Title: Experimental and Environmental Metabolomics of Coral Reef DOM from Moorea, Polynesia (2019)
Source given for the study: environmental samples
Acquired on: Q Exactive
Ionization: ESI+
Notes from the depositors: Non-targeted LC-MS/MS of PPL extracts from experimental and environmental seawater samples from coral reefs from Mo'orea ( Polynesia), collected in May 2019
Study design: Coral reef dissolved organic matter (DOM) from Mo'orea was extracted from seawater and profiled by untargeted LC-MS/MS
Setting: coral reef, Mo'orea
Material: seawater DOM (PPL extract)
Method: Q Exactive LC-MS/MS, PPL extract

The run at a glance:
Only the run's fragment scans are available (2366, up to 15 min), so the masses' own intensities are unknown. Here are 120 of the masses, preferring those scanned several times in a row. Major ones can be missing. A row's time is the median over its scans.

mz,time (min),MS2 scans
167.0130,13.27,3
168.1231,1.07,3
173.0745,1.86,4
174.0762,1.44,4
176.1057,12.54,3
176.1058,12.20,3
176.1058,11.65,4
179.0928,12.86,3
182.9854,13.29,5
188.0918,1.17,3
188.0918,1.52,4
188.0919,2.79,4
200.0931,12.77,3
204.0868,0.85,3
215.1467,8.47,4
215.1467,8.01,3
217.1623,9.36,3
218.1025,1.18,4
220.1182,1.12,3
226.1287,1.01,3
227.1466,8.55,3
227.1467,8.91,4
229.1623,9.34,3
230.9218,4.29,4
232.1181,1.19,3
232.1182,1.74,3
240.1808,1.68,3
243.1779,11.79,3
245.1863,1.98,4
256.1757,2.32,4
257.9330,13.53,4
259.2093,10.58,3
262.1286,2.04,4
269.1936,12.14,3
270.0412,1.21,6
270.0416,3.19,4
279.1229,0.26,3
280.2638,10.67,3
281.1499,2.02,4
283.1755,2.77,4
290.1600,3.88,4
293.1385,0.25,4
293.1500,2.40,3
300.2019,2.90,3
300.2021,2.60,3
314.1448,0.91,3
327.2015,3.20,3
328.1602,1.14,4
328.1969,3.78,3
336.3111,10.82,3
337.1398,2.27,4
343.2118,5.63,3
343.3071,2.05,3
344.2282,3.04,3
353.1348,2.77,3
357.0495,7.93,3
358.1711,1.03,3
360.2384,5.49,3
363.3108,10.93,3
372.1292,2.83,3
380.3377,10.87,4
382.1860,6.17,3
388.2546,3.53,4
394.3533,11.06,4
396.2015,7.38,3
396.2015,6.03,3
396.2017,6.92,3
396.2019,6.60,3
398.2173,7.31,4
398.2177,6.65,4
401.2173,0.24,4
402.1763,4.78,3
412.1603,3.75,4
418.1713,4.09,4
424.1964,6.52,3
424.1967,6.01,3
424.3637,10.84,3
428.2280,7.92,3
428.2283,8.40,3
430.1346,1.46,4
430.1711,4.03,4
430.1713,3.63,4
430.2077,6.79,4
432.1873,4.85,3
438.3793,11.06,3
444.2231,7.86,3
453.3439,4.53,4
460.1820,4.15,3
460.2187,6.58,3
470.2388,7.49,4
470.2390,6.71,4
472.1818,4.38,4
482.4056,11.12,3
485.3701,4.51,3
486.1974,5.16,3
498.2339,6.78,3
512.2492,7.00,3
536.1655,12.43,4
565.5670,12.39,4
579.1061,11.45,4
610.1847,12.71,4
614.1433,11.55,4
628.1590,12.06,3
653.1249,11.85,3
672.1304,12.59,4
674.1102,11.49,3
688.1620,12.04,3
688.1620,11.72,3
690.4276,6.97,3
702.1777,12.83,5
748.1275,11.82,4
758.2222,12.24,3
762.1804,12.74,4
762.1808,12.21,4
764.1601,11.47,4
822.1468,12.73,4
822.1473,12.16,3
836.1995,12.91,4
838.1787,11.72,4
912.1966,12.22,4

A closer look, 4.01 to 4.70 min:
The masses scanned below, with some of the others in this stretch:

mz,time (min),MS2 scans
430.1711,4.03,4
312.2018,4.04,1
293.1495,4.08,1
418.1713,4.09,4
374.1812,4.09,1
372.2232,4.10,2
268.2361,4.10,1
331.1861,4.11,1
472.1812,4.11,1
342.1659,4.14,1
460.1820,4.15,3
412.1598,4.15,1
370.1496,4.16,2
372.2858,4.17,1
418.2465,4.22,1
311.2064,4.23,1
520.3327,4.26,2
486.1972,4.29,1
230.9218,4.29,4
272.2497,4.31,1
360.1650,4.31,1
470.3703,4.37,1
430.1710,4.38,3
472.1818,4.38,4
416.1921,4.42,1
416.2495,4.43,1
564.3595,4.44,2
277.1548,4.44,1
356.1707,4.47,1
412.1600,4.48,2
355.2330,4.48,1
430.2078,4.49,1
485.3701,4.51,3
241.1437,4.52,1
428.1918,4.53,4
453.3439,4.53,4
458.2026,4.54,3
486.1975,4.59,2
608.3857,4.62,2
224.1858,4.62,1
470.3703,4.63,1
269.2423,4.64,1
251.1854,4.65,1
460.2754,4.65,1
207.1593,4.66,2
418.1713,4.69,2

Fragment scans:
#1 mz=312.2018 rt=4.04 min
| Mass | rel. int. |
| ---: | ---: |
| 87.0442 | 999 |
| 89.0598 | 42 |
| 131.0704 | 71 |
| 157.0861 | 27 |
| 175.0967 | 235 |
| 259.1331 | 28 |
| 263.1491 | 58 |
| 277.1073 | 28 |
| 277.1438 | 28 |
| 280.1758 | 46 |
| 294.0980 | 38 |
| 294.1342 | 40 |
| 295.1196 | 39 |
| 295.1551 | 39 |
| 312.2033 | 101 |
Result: Ion C13H30NO7+, likely [M+NH4]+ of C13H26O7; structure open. This scan alone may not settle the call.
Fragment ions:
- 87.0442 = C4H7O2+
- 89.0598 = C4H9O2+
- 131.0704 = C6H11O3+
- 263.1491 = C12H23O6+
- 280.1758 = C12H26NO6+ (CH4O lost)
- 312.2033 = precursor

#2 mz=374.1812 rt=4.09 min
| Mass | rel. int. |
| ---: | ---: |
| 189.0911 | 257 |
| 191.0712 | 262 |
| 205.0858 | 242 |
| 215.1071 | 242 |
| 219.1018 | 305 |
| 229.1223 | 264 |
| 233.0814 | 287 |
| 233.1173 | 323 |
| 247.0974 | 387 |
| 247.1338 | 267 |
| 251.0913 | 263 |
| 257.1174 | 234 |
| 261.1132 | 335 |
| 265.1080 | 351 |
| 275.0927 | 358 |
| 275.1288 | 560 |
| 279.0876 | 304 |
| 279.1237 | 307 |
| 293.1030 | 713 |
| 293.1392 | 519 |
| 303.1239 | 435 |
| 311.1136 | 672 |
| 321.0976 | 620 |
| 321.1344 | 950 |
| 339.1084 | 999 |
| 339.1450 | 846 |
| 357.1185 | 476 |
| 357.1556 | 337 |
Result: Ion C17H28NO8+, likely [M+NH4]+ of C17H24O8; structure open.
Fragment ions:
- 189.0911 = C12H13O2+
- 191.0712 = C11H11O3+
- 205.0858 = C12H13O3+
- 215.1071 = C14H15O2+
- 229.1223 = C15H17O2+
- 233.1173 = C14H17O3+
- 247.0974 = C14H15O4+
- 247.1338 = C15H19O3+
- 257.1174 = C16H17O3+
- 261.1132 = C15H17O4+
- 265.1080 = C14H17O5+
- 275.0927 = C15H15O5+
- 275.1288 = C16H19O4+
- 279.0876 = C14H15O6+
- 279.1237 = C15H19O5+
- 293.1030 = C15H17O6+
- 293.1392 = C16H21O5+
- 303.1239 = C17H19O5+
- 311.1136 = C15H19O7+
- 321.1344 = C17H21O6+ (2 H2O + NH3 lost)
- 339.1450 = C17H23O7+ (H2O + NH3 lost)
- 357.1556 = C17H25O8+ (NH3 lost)

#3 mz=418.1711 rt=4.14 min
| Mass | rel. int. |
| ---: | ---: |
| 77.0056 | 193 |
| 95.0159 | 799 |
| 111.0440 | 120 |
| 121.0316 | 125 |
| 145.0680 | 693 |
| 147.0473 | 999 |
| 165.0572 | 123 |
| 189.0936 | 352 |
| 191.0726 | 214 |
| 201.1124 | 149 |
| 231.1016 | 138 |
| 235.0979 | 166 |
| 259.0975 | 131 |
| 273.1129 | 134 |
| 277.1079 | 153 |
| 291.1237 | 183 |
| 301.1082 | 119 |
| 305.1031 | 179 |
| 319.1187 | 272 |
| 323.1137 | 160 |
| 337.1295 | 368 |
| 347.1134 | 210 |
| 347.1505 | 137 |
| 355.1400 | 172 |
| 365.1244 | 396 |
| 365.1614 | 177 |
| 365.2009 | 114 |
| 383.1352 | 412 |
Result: Composition C18H28NO10+; not identified further.

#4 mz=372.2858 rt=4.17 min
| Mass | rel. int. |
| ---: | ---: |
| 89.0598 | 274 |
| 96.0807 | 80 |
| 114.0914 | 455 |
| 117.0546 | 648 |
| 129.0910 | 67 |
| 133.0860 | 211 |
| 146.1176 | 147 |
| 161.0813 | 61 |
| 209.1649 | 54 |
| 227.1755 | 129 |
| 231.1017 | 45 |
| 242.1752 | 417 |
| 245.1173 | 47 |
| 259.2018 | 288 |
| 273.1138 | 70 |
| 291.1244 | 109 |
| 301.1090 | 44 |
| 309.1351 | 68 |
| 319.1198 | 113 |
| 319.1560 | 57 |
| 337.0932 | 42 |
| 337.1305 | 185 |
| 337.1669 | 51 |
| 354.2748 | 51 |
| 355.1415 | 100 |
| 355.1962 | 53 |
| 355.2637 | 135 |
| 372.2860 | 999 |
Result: Ion C19H38N3O4+, likely [M+H]+ of C19H37N3O4; structure open.
Fragment ions:
- 96.0807 = C6H10N+
- 114.0914 = C6H12NO+
- 117.0546 = C5H9O3+
- 129.0910 = C7H13O2+
- 146.1176 = C7H16NO2+
- 161.0813 = C7H13O4+
- 209.1649 = C12H21N2O+
- 227.1755 = C12H23N2O2+
- 242.1752 = C13H24NO3+
- 259.2018 = C13H27N2O3+
- 354.2748 = C19H36N3O3+ (H2O lost)
- 372.2860 = precursor
Ranked candidates for C19H37N3O4 [M+H]+:
- COC(=O)CCCCCNC(=O)CCCCCNC(=O)CCCCCN (in silico): 0.16
- other: 0.84

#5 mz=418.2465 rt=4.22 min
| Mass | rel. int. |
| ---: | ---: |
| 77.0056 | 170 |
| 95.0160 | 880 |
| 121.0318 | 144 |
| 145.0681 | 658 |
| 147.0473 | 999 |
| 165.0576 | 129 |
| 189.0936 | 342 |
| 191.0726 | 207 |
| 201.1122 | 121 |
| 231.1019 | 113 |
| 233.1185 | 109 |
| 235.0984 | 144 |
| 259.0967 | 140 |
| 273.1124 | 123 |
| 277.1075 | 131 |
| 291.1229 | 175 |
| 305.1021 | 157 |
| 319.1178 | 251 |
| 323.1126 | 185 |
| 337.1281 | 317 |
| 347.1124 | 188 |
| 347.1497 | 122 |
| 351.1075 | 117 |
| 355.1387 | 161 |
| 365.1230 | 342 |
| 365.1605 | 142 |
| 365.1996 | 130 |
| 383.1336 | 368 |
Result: No confident match or formula.

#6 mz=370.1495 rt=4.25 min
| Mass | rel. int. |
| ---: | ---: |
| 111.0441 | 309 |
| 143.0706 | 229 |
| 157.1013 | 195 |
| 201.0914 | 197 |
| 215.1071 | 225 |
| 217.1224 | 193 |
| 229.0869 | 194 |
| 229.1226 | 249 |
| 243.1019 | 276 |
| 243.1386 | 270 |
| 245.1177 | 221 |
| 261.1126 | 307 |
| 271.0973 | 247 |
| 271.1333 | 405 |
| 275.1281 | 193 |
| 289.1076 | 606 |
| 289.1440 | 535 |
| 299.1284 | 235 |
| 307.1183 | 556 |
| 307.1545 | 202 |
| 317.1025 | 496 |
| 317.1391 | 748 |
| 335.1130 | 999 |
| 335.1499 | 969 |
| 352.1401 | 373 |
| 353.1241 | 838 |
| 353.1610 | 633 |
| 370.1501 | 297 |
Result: Composition C17H24NO8+; not identified further.
Fragment ions:
- 111.0441 = C6H7O2+
- 143.0706 = C7H11O3+
- 157.1013 = C12H13+
- 201.0914 = C13H13O2+
- 215.1071 = C14H15O2+
- 217.1224 = C14H17O2+
- 229.0869 = C14H13O3+
- 229.1226 = C15H17O2+
- 243.1019 = C15H15O3+
- 243.1386 = C16H19O2+
- 245.1177 = C15H17O3+
- 261.1126 = C15H17O4+
- 271.0973 = C16H15O4+
- 275.1281 = C16H19O4+ (CH5NO4 lost)
- 289.1076 = C16H17O5+
- 307.1183 = C16H19O6+ (CH5NO2 lost)
- 317.1025 = C17H17O6+ (2 H2O + NH3 lost)
- 335.1130 = C17H19O7+ (H2O + NH3 lost)
- 352.1401 = C17H22NO7+ (H2O lost)
- 353.1241 = C17H21O8+ (NH3 lost)
- 370.1501 = precursor

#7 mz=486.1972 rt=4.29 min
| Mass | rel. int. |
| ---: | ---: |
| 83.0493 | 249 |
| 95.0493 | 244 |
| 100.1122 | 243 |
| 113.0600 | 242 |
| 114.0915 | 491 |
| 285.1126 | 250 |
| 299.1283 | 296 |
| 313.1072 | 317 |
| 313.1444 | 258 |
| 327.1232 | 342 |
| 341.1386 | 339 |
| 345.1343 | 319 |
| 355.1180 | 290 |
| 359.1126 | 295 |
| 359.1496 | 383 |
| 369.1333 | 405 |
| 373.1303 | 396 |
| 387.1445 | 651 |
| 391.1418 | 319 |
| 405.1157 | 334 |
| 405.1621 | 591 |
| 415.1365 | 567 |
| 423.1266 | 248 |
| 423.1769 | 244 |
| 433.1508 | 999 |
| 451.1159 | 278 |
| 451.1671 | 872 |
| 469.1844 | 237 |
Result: Composition C22H32NO11+; not identified further.
Fragment ions:
- 83.0493 = C5H7O+
- 95.0493 = C6H7O+
- 113.0600 = C6H9O2+
- 313.1444 = C19H21O4+
- 327.1232 = C19H19O5+
- 341.1386 = C20H21O5+
- 345.1343 = C19H21O6+
- 355.1180 = C20H19O6+
- 359.1126 = C19H19O7+
- 359.1496 = C20H23O6+
- 369.1333 = C21H21O6+
- 387.1445 = C21H23O7+
- 405.1621 = C17H27NO10+•
- 433.1508 = C22H25O9+ (2 H2O + NH3 lost)

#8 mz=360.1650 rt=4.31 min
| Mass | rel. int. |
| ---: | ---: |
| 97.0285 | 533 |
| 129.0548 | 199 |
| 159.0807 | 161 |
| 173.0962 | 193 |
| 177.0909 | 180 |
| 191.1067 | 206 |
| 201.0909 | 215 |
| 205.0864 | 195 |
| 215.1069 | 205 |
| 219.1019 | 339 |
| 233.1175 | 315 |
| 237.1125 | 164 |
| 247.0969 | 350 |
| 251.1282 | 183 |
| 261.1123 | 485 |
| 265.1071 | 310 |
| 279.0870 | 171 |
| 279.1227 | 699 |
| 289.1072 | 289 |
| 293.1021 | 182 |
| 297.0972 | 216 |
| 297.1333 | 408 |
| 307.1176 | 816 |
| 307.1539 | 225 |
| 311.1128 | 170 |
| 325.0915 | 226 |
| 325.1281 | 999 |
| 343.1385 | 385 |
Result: Ion C16H26NO8+, likely [M+NH4]+ of C16H22O8; structure open.
Fragment ions:
- 97.0285 = C5H5O2+
- 129.0548 = C6H9O3+
- 159.0807 = C11H11O+
- 173.0962 = C12H13O+
- 177.0909 = C11H13O2+
- 191.1067 = C12H15O2+
- 201.0909 = C13H13O2+
- 215.1069 = C14H15O2+
- 219.1019 = C13H15O3+
- 233.1175 = C14H17O3+
- 237.1125 = C13H17O4+
- 247.0969 = C14H15O4+
- 251.1282 = C14H19O4+
- 261.1123 = C15H17O4+
- 265.1071 = C14H17O5+
- 279.0870 = C14H15O6+
- 279.1227 = C15H19O5+
- 289.1072 = C16H17O5+
- 293.1021 = C15H17O6+
- 297.0972 = C14H17O7+
- 297.1333 = C15H21O6+ (CH5NO2 lost)
- 307.1176 = C16H19O6+ (2 H2O + NH3 lost)
- 311.1128 = C15H19O7+
- 325.1281 = C16H21O7+ (H2O + NH3 lost)
- 343.1385 = C16H23O8+ (NH3 lost)

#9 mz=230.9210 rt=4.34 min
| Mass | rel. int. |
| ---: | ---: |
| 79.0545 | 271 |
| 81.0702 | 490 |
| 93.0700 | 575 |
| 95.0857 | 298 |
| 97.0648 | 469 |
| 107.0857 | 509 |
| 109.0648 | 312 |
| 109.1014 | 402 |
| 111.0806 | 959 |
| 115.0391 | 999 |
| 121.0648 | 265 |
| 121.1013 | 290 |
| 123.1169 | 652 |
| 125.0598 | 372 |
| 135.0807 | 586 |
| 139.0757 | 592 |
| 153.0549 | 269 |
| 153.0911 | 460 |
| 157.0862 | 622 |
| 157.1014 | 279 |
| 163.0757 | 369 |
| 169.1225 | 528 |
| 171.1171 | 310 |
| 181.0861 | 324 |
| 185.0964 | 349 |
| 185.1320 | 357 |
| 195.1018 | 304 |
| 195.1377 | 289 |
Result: Not annotated.

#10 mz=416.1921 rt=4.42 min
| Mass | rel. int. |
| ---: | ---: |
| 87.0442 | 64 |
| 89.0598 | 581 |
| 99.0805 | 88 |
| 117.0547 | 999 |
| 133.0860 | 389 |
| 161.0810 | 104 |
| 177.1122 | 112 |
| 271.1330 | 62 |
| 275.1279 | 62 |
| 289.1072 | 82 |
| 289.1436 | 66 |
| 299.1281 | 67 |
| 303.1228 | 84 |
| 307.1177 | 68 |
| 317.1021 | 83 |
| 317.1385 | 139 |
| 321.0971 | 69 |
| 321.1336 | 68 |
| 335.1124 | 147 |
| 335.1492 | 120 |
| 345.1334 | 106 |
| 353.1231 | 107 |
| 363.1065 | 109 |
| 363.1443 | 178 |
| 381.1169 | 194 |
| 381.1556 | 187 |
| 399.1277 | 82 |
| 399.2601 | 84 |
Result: Ion formula probably C19H30NO9+.
Fragment ions:
- 87.0442 = C4H7O2+
- 89.0598 = C4H9O2+
- 99.0805 = C6H11O+
- 117.0547 = C5H9O3+
- 133.0860 = C6H13O3+
- 161.0810 = C7H13O4+
- 177.1122 = C8H17O4+
- 271.1330 = C17H19O3+
- 275.1279 = C16H19O4+
- 289.1072 = C16H17O5+
- 289.1436 = C17H21O4+
- 299.1281 = C18H19O4+
- 303.1228 = C17H19O5+
- 307.1177 = C16H19O6+
- 317.1021 = C17H17O6+
- 317.1385 = C18H21O5+
- 321.0971 = C16H17O7+
- 321.1336 = C17H21O6+
- 335.1124 = C17H19O7+
- 335.1492 = C18H23O6+
- 345.1334 = C19H21O6+
- 353.1231 = C17H21O8+
- 363.1443 = C19H23O7+ (2 H2O + NH3 lost)
- 381.1556 = C19H25O8+ (H2O + NH3 lost)
Ranked candidates for C19H26O9 [M+NH4]+:
- COC(=O)COCCOCCOCCOCCOC(=O)C(=O)c1ccccc1: 0.30
- other: 0.70

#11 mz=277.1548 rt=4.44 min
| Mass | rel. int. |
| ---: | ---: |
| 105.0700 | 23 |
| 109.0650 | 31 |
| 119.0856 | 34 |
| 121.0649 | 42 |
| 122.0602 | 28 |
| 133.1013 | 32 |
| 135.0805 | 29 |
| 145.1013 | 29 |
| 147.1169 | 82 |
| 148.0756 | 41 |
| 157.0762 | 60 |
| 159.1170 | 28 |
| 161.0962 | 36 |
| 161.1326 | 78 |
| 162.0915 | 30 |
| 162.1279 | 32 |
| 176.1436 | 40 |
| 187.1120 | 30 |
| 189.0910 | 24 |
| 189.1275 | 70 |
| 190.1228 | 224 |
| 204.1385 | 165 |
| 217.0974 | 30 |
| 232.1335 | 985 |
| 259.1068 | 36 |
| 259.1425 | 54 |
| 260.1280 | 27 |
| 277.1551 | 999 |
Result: Ion C15H21N2O3+, likely [M+H]+ of C15H20N2O3; structure open.
Fragment ions:
- 121.0649 = C8H9O+
- 147.1169 = C11H15+
- 148.0756 = C9H10NO+
- 157.0762 = C10H9N2+
- 161.1326 = C12H17+
- 176.1436 = C12H18N+
- 189.1275 = C13H17O+ (C2H4N2O2 lost)
- 190.1228 = C12H16NO+ (C3H5NO2 lost)
- 204.1385 = C13H18NO+ (C2H3NO2 lost)
- 232.1335 = C14H18NO2+ (CH3NO lost)
- 277.1551 = precursor

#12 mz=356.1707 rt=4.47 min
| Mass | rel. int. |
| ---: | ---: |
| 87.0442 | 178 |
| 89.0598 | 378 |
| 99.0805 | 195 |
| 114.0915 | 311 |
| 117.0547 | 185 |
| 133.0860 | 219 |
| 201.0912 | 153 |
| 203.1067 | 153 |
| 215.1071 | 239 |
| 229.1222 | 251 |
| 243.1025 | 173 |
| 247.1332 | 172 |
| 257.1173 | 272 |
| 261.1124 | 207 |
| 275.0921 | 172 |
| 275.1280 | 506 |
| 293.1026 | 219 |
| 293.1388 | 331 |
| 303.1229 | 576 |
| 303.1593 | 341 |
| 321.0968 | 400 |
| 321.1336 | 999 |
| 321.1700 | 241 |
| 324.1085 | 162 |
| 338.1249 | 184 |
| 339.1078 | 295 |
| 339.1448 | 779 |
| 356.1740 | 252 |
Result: Composition C17H26NO7+; not identified further.
Fragment ions:
- 87.0442 = C4H7O2+
- 89.0598 = C4H9O2+
- 99.0805 = C6H11O+
- 117.0547 = C5H9O3+
- 133.0860 = C6H13O3+
- 203.1067 = C13H15O2+
- 215.1071 = C14H15O2+
- 229.1222 = C15H17O2+
- 243.1025 = C15H15O3+
- 247.1332 = C15H19O3+
- 257.1173 = C16H17O3+
- 261.1124 = C15H17O4+
- 275.0921 = C15H15O5+
- 275.1280 = C16H19O4+
- 293.1026 = C15H17O6+
- 293.1388 = C16H21O5+ (CH5NO2 lost)
- 303.1229 = C17H19O5+ (2 H2O + NH3 lost)
- 321.1336 = C17H21O6+ (H2O + NH3 lost)
- 339.1448 = C17H23O7+ (NH3 lost)
- 356.1740 = precursor

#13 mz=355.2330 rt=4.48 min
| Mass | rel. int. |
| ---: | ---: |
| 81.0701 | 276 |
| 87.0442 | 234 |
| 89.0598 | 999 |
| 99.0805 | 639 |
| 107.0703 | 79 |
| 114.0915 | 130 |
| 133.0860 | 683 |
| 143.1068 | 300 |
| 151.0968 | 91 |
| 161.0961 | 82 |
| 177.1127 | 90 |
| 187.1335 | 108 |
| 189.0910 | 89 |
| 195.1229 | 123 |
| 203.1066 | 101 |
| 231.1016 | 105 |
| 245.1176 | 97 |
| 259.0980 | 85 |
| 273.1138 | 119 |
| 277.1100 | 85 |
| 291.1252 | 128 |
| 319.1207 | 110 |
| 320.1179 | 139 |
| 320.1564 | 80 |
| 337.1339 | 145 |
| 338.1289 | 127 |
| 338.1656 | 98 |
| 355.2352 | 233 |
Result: Ion C16H35O8+, likely [M+H]+ of C16H34O8; structure open.
Fragment ions:
- 81.0701 = C6H9+
- 87.0442 = C4H7O2+
- 89.0598 = C4H9O2+
- 99.0805 = C6H11O+
- 107.0703 = C4H11O3+
- 133.0860 = C6H13O3+
- 143.1068 = C8H15O2+
- 151.0968 = C6H15O4+
- 161.0961 = C11H13O+
- 177.1127 = C8H17O4+
- 187.1335 = C10H19O3+
- 189.0910 = C12H13O2+
- 195.1229 = C8H19O5+
- 355.2352 = precursor

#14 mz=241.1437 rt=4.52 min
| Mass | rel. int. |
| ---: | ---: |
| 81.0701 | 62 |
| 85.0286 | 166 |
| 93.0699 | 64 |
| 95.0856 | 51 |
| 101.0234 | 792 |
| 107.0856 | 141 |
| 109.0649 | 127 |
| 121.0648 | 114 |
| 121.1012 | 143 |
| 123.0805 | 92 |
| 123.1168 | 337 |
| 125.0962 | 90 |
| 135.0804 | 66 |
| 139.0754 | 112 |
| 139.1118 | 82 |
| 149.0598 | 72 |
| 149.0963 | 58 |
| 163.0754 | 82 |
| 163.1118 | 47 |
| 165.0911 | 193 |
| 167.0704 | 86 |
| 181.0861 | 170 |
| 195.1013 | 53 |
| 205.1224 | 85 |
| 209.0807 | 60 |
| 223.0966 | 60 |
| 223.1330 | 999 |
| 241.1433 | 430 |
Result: Ion C13H21O4+, likely [M+H]+ of C13H20O4; structure open.
Fragment ions:
- 81.0701 = C6H9+
- 85.0286 = C4H5O2+
- 93.0699 = C7H9+
- 95.0856 = C7H11+
- 101.0234 = C4H5O3+
- 107.0856 = C8H11+
- 109.0649 = C7H9O+
- 121.0648 = C8H9O+
- 121.1012 = C9H13+
- 123.0805 = C8H11O+
- 123.1168 = C9H15+
- 125.0962 = C8H13O+
- 135.0804 = C9H11O+
- 139.0754 = C8H11O2+
- 139.1118 = C9H15O+
- 149.0963 = C10H13O+ (C3H8O3 lost)
- 163.0754 = C10H11O2+
- 163.1118 = C11H15O+ (C2H6O3 lost)
- 165.0911 = C10H13O2+ (C3H8O2 lost)
- 167.0704 = C9H11O3+ (C4H10O lost)
- 181.0861 = C10H13O3+ (C3H8O lost)
- 195.1013 = C11H15O3+ (C2H6O lost)
- 205.1224 = C13H17O2+ (2 H2O lost)
- 223.1330 = C13H19O3+ (H2O lost)
- 241.1433 = precursor

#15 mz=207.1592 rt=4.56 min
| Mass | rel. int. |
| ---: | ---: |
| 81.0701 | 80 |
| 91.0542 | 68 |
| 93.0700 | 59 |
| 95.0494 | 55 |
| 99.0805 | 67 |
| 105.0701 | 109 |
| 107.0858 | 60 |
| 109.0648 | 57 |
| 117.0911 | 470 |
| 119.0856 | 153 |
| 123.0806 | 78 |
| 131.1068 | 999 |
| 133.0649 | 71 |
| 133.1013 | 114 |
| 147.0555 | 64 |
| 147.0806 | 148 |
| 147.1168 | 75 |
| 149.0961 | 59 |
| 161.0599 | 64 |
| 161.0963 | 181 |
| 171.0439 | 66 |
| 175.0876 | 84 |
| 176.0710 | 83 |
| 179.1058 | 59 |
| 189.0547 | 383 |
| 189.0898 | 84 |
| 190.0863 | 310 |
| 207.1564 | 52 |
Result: Ion C10H23O4+, likely [M+H]+ of C10H22O4; structure open.
Fragment ions:
- 81.0701 = C6H9+
- 91.0542 = C7H7+
- 93.0700 = C7H9+
- 95.0494 = C6H7O+
- 99.0805 = C6H11O+
- 105.0701 = C8H9+
- 107.0858 = C8H11+
- 109.0648 = C7H9O+
- 117.0911 = C6H13O2+ (C4H10O2 lost)
- 119.0856 = C9H11+
- 123.0806 = C8H11O+
- 131.1068 = C7H15O2+ (C3H8O2 lost)

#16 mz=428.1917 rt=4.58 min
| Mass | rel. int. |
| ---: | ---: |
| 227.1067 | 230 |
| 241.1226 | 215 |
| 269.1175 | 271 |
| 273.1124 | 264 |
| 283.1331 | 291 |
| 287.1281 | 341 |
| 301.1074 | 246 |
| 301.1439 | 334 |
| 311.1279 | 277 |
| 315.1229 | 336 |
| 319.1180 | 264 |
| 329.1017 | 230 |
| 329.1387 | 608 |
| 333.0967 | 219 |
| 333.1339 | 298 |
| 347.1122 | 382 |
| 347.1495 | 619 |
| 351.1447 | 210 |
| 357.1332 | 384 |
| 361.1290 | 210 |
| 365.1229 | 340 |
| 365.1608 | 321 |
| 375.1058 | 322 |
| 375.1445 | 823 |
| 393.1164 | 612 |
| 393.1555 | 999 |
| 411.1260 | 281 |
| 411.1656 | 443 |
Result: Ion C20H30NO9+, likely [M+NH4]+ of C20H26O9; structure open.
Fragment ions:
- 227.1067 = C15H15O2+
- 269.1175 = C17H17O3+
- 283.1331 = C18H19O3+
- 287.1281 = C17H19O4+
- 301.1074 = C17H17O5+
- 301.1439 = C18H21O4+
- 311.1279 = C19H19O4+
- 315.1229 = C18H19O5+
- 319.1180 = C17H19O6+
- 329.1017 = C18H17O6+
- 329.1387 = C19H21O5+
- 333.0967 = C17H17O7+
- 333.1339 = C18H21O6+
- 347.1122 = C18H19O7+
- 347.1495 = C19H23O6+
- 351.1447 = C18H23O7+ (C2H7NO2 lost)
- 357.1332 = C20H21O6+
- 361.1290 = C19H21O7+
- 365.1229 = C18H21O8+
- 365.1608 = C19H25O7+ (CH5NO2 lost)
- 375.1445 = C20H23O7+ (2 H2O + NH3 lost)
- 393.1555 = C20H25O8+ (H2O + NH3 lost)
- 411.1656 = C20H27O9+ (NH3 lost)

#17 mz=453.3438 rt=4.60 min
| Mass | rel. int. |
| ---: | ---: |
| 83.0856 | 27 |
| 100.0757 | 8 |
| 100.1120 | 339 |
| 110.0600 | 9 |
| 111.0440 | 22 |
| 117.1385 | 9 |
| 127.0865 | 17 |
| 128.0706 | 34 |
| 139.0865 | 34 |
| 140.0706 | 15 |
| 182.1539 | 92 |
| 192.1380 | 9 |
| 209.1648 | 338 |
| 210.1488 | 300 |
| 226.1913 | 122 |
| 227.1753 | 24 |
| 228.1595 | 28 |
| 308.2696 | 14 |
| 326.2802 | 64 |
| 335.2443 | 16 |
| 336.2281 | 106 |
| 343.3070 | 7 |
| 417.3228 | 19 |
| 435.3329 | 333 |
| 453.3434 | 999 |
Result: Composition C24H45N4O4+; not identified further. Class: Lactams.
Fragment ions:
- 83.0856 = C6H11+
- 100.1120 = C6H14N+
- 111.0440 = C6H7O2+
- 127.0865 = C6H11N2O+
- 128.0706 = C6H10NO2+
- 139.0865 = C7H11N2O+
- 140.0706 = C7H10NO2+
- 182.1539 = C11H20NO+
- 209.1648 = C12H21N2O+
- 210.1488 = C12H20NO2+
- 226.1913 = C12H24N3O+
- 227.1753 = C12H23N2O2+
- 228.1595 = C12H22NO3+
- 308.2696 = C18H34N3O+
- 326.2802 = C18H36N3O2+
- 335.2443 = C18H31N4O2+
- 336.2281 = C18H30N3O3+
- 417.3228 = C24H41N4O2+ (2 H2O lost)
- 435.3329 = C24H43N4O3+ (H2O lost)
- 453.3434 = precursor

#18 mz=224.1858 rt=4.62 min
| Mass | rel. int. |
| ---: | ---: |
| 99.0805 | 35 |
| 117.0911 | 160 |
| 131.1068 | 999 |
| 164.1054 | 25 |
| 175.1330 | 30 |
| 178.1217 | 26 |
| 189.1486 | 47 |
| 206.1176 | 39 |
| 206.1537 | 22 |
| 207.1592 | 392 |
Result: Comes out with scan 15, and together they fit one molecule, C10H22O4, as [M+H]+ there and [M+NH4]+ here. That would make the ion C10H26NO4+.
Fragment ions:
- 117.0911 = C6H13O2+
- 131.1068 = C7H15O2+
- 189.1486 = C10H21O3+ (H2O + NH3 lost)
- 207.1592 = C10H23O4+ (NH3 lost)
Ranked candidates for C10H22O4 [M+NH4]+:
- COCC(C)OCC(C)OCC(C)O: 0.08
- 3-[3-(3-methoxypropoxy)propoxy]propan-1-ol, COCCCOCCCOCCCO: 0.07
- 1-[1-(2-methoxypropoxy)propan-2-yloxy]propan-2-ol, COC(C)COCC(C)OCC(C)O: 0.07
- 1-[2-(2-methoxypropoxy)propoxy]propan-2-ol, COC(C)COC(C)COCC(C)O: 0.03
- other: 0.75

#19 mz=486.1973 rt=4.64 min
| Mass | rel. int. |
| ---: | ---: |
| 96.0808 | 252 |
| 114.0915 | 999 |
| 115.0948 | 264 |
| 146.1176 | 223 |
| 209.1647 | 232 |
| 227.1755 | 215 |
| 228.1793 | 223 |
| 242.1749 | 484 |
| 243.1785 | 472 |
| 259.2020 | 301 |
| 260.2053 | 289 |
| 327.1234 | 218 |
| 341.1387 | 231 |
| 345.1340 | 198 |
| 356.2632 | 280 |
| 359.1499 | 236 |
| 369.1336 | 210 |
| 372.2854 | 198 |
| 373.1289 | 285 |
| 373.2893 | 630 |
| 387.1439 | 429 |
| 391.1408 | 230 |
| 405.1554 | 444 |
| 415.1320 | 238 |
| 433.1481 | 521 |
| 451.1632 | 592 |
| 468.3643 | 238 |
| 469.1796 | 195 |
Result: Composition C22H32NO11+; not identified further.
Fragment ions:
- 242.1749 = C13H24NO3+
- 327.1234 = C19H19O5+
- 341.1387 = C20H21O5+
- 345.1340 = C19H21O6+
- 359.1499 = C20H23O6+
- 369.1336 = C21H21O6+
- 373.1289 = C20H21O7+
- 387.1439 = C21H23O7+
- 391.1408 = C20H23O8+
- 405.1554 = C21H25O8+
- 433.1481 = C22H25O9+ (2 H2O + NH3 lost)

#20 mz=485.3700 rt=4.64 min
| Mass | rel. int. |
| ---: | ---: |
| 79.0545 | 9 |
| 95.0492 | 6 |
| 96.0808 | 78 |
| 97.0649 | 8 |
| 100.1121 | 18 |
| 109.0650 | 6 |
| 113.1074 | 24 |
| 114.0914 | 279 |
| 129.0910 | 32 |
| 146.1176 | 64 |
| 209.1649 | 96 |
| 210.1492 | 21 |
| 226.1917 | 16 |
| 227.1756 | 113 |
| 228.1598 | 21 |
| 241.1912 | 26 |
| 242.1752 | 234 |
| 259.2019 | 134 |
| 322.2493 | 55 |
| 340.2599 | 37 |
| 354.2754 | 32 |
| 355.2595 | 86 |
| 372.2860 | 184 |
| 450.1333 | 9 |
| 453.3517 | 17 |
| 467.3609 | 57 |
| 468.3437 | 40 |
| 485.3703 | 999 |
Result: Ion C25H49N4O5+, likely [M+H]+ of C25H48N4O5; structure open. Class: Carboxylic acids and derivatives.
Fragment ions:
- 96.0808 = C6H10N+
- 100.1121 = C6H14N+
- 113.1074 = C6H13N2+
- 114.0914 = C6H12NO+
- 129.0910 = C7H13O2+
- 146.1176 = C7H16NO2+
- 209.1649 = C12H21N2O+
- 210.1492 = C12H20NO2+
- 226.1917 = C12H24N3O+
- 227.1756 = C12H23N2O2+
- 228.1598 = C12H22NO3+
- 241.1912 = C13H25N2O2+
- 242.1752 = C13H24NO3+
- 259.2019 = C13H27N2O3+
- 322.2493 = C18H32N3O2+
- 340.2599 = C18H34N3O3+
- 354.2754 = C19H36N3O3+
- 355.2595 = C19H35N2O4+
- 372.2860 = C19H38N3O4+
- 467.3609 = C25H47N4O4+ (H2O lost)
- 468.3437 = C25H46N3O5+ (NH3 lost)
- 485.3703 = precursor
Ranked candidates for C25H48N4O5 [M+H]+:
- COC(=O)CCCCCNC(=O)CCCCCNC(=O)CCCCCNC(=O)CCCCCN (in silico): 0.21
- other: 0.79

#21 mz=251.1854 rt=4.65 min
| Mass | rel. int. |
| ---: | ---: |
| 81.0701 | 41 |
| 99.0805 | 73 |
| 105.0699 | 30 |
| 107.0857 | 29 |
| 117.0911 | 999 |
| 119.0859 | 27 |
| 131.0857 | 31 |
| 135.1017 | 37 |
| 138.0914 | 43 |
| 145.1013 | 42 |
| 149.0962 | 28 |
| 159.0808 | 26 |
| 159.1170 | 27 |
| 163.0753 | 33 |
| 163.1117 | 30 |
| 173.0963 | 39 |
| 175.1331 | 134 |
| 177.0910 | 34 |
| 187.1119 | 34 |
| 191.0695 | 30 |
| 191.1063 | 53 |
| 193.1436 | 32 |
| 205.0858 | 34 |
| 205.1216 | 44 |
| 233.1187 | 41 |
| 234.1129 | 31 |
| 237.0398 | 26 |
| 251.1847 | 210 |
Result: Ion C12H27O5+, likely [M+H]+ of C12H26O5; structure open. Class: Organooxygen compounds.
Fragment ions:
- 81.0701 = C6H9+
- 99.0805 = C6H11O+
- 117.0911 = C6H13O2+
- 175.1331 = C9H19O3+ (C3H8O2 lost)
- 251.1847 = precursor

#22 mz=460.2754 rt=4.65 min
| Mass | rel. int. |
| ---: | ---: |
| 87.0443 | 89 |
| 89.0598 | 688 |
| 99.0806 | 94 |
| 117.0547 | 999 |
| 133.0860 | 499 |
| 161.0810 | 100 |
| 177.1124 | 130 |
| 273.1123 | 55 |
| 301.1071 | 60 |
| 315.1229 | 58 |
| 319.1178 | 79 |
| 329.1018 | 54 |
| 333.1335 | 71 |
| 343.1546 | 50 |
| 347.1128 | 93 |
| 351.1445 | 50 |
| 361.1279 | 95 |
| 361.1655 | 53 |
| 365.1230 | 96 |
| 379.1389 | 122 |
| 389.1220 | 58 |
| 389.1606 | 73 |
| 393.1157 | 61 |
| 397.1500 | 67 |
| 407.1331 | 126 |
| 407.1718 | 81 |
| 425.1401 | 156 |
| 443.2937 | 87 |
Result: Ion C19H42NO11+, likely [M+NH4]+ of C19H38O11; structure open. Class: Carboxylic acids and derivatives.
Fragment ions:
- 87.0443 = C4H7O2+
- 89.0598 = C4H9O2+
- 99.0806 = C6H11O+
- 117.0547 = C5H9O3+
- 133.0860 = C6H13O3+
- 161.0810 = C7H13O4+
- 177.1124 = C8H17O4+
Ranked candidates for C19H38O11 [M+NH4]+:
- COC(=O)COCCOCCOCCOCCOCCOCCOCCOCCO: 0.23
- O=C(O)CCOCCOCCOCCOCCOCCOCCOCCOCCO: 0.07
- other: 0.70

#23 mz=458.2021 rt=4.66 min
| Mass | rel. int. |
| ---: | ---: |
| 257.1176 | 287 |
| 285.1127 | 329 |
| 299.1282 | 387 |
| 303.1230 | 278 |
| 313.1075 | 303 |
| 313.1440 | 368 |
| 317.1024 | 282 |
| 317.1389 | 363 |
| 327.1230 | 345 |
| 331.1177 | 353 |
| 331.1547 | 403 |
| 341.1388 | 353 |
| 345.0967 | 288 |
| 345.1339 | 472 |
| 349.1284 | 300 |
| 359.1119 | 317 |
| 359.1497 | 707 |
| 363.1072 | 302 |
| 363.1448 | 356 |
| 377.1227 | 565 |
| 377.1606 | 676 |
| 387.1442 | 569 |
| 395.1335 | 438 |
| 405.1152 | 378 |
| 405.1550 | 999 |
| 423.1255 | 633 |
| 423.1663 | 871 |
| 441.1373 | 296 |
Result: Ion C21H32NO10+, likely [M+NH4]+ of C21H28O10; structure open.
Fragment ions:
- 299.1282 = C18H19O4+
- 313.1075 = C18H17O5+
- 313.1440 = C19H21O4+
- 317.1389 = C18H21O5+
- 327.1230 = C19H19O5+
- 331.1177 = C18H19O6+
- 331.1547 = C19H23O5+
- 341.1388 = C20H21O5+
- 345.0967 = C18H17O7+
- 345.1339 = C19H21O6+
- 349.1284 = C18H21O7+
- 359.1119 = C19H19O7+
- 359.1497 = C20H23O6+
- 363.1072 = C18H19O8+
- 363.1448 = C19H23O7+
- 377.1227 = C19H21O8+
- 377.1606 = C20H25O7+
- 387.1442 = C21H23O7+
- 395.1335 = C19H23O9+
- 405.1550 = C21H25O8+ (2 H2O + NH3 lost)
- 423.1663 = C21H27O9+ (H2O + NH3 lost)

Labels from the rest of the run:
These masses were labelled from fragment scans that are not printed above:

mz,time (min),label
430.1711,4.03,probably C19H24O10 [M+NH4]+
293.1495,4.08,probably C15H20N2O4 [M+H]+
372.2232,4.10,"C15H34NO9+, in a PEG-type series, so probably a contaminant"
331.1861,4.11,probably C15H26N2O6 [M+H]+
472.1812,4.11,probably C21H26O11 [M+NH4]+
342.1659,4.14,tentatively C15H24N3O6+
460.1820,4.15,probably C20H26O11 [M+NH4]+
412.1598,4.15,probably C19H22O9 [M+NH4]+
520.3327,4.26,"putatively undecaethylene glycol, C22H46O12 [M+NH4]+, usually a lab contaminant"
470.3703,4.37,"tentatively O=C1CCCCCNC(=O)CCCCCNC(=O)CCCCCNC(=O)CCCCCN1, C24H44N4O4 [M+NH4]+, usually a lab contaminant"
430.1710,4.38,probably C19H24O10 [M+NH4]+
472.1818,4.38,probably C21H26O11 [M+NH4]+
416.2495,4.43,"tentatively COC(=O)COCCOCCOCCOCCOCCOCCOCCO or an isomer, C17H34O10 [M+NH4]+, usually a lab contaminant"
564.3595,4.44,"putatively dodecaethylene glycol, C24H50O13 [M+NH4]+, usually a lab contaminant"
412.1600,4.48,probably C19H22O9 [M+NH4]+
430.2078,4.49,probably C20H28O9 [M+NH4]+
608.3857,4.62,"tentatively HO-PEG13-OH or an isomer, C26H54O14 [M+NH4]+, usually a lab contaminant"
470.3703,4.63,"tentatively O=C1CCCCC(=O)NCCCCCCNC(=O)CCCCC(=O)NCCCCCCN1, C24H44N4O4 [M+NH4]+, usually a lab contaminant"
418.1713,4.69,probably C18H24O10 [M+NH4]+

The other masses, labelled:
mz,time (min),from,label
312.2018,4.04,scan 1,probably C13H26O7 [M+NH4]+
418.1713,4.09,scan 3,probably C18H28NO10+
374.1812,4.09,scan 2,probably C17H24O8 [M+NH4]+
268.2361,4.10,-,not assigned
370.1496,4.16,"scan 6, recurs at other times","C17H24NO8+ (perhaps background, or a peak's tail)"
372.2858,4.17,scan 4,probably C19H37N3O4 [M+H]+
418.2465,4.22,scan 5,not assigned
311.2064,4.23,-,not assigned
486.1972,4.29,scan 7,C22H32NO11+
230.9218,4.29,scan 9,not assigned
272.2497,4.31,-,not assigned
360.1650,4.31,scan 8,probably C16H22O8 [M+NH4]+
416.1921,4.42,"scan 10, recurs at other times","tentatively C19H30NO9+ (perhaps background, or a peak's tail)"
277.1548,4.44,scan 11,probably C15H20N2O3 [M+H]+
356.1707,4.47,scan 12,C17H26NO7+
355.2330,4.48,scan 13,probably C16H34O8 [M+H]+
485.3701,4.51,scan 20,probably C25H48N4O5 [M+H]+
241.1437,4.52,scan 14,probably C13H20O4 [M+H]+
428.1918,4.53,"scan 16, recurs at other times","probably C20H26O9 [M+NH4]+ (perhaps background, or a peak's tail)"
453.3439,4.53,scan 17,C24H45N4O4+
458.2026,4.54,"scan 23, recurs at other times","probably C21H28O10 [M+NH4]+ (perhaps background, or a peak's tail)"
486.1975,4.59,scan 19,C22H32NO11+
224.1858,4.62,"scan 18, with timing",probably [M+NH4]+ of the molecule that gives 207.1593 (C10H22O4)
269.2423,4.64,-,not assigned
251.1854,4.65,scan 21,probably C12H26O5 [M+H]+
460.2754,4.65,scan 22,"probably C19H38O11 [M+NH4]+, in a PEG-type series, so probably a contaminant"
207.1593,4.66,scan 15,probably C10H22O4 [M+H]+

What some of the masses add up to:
- At 4.66 min, 2 masses probably come from one molecule, C10H22O4: 207.1593 [M+H]+ and 224.1858 [M+NH4]+.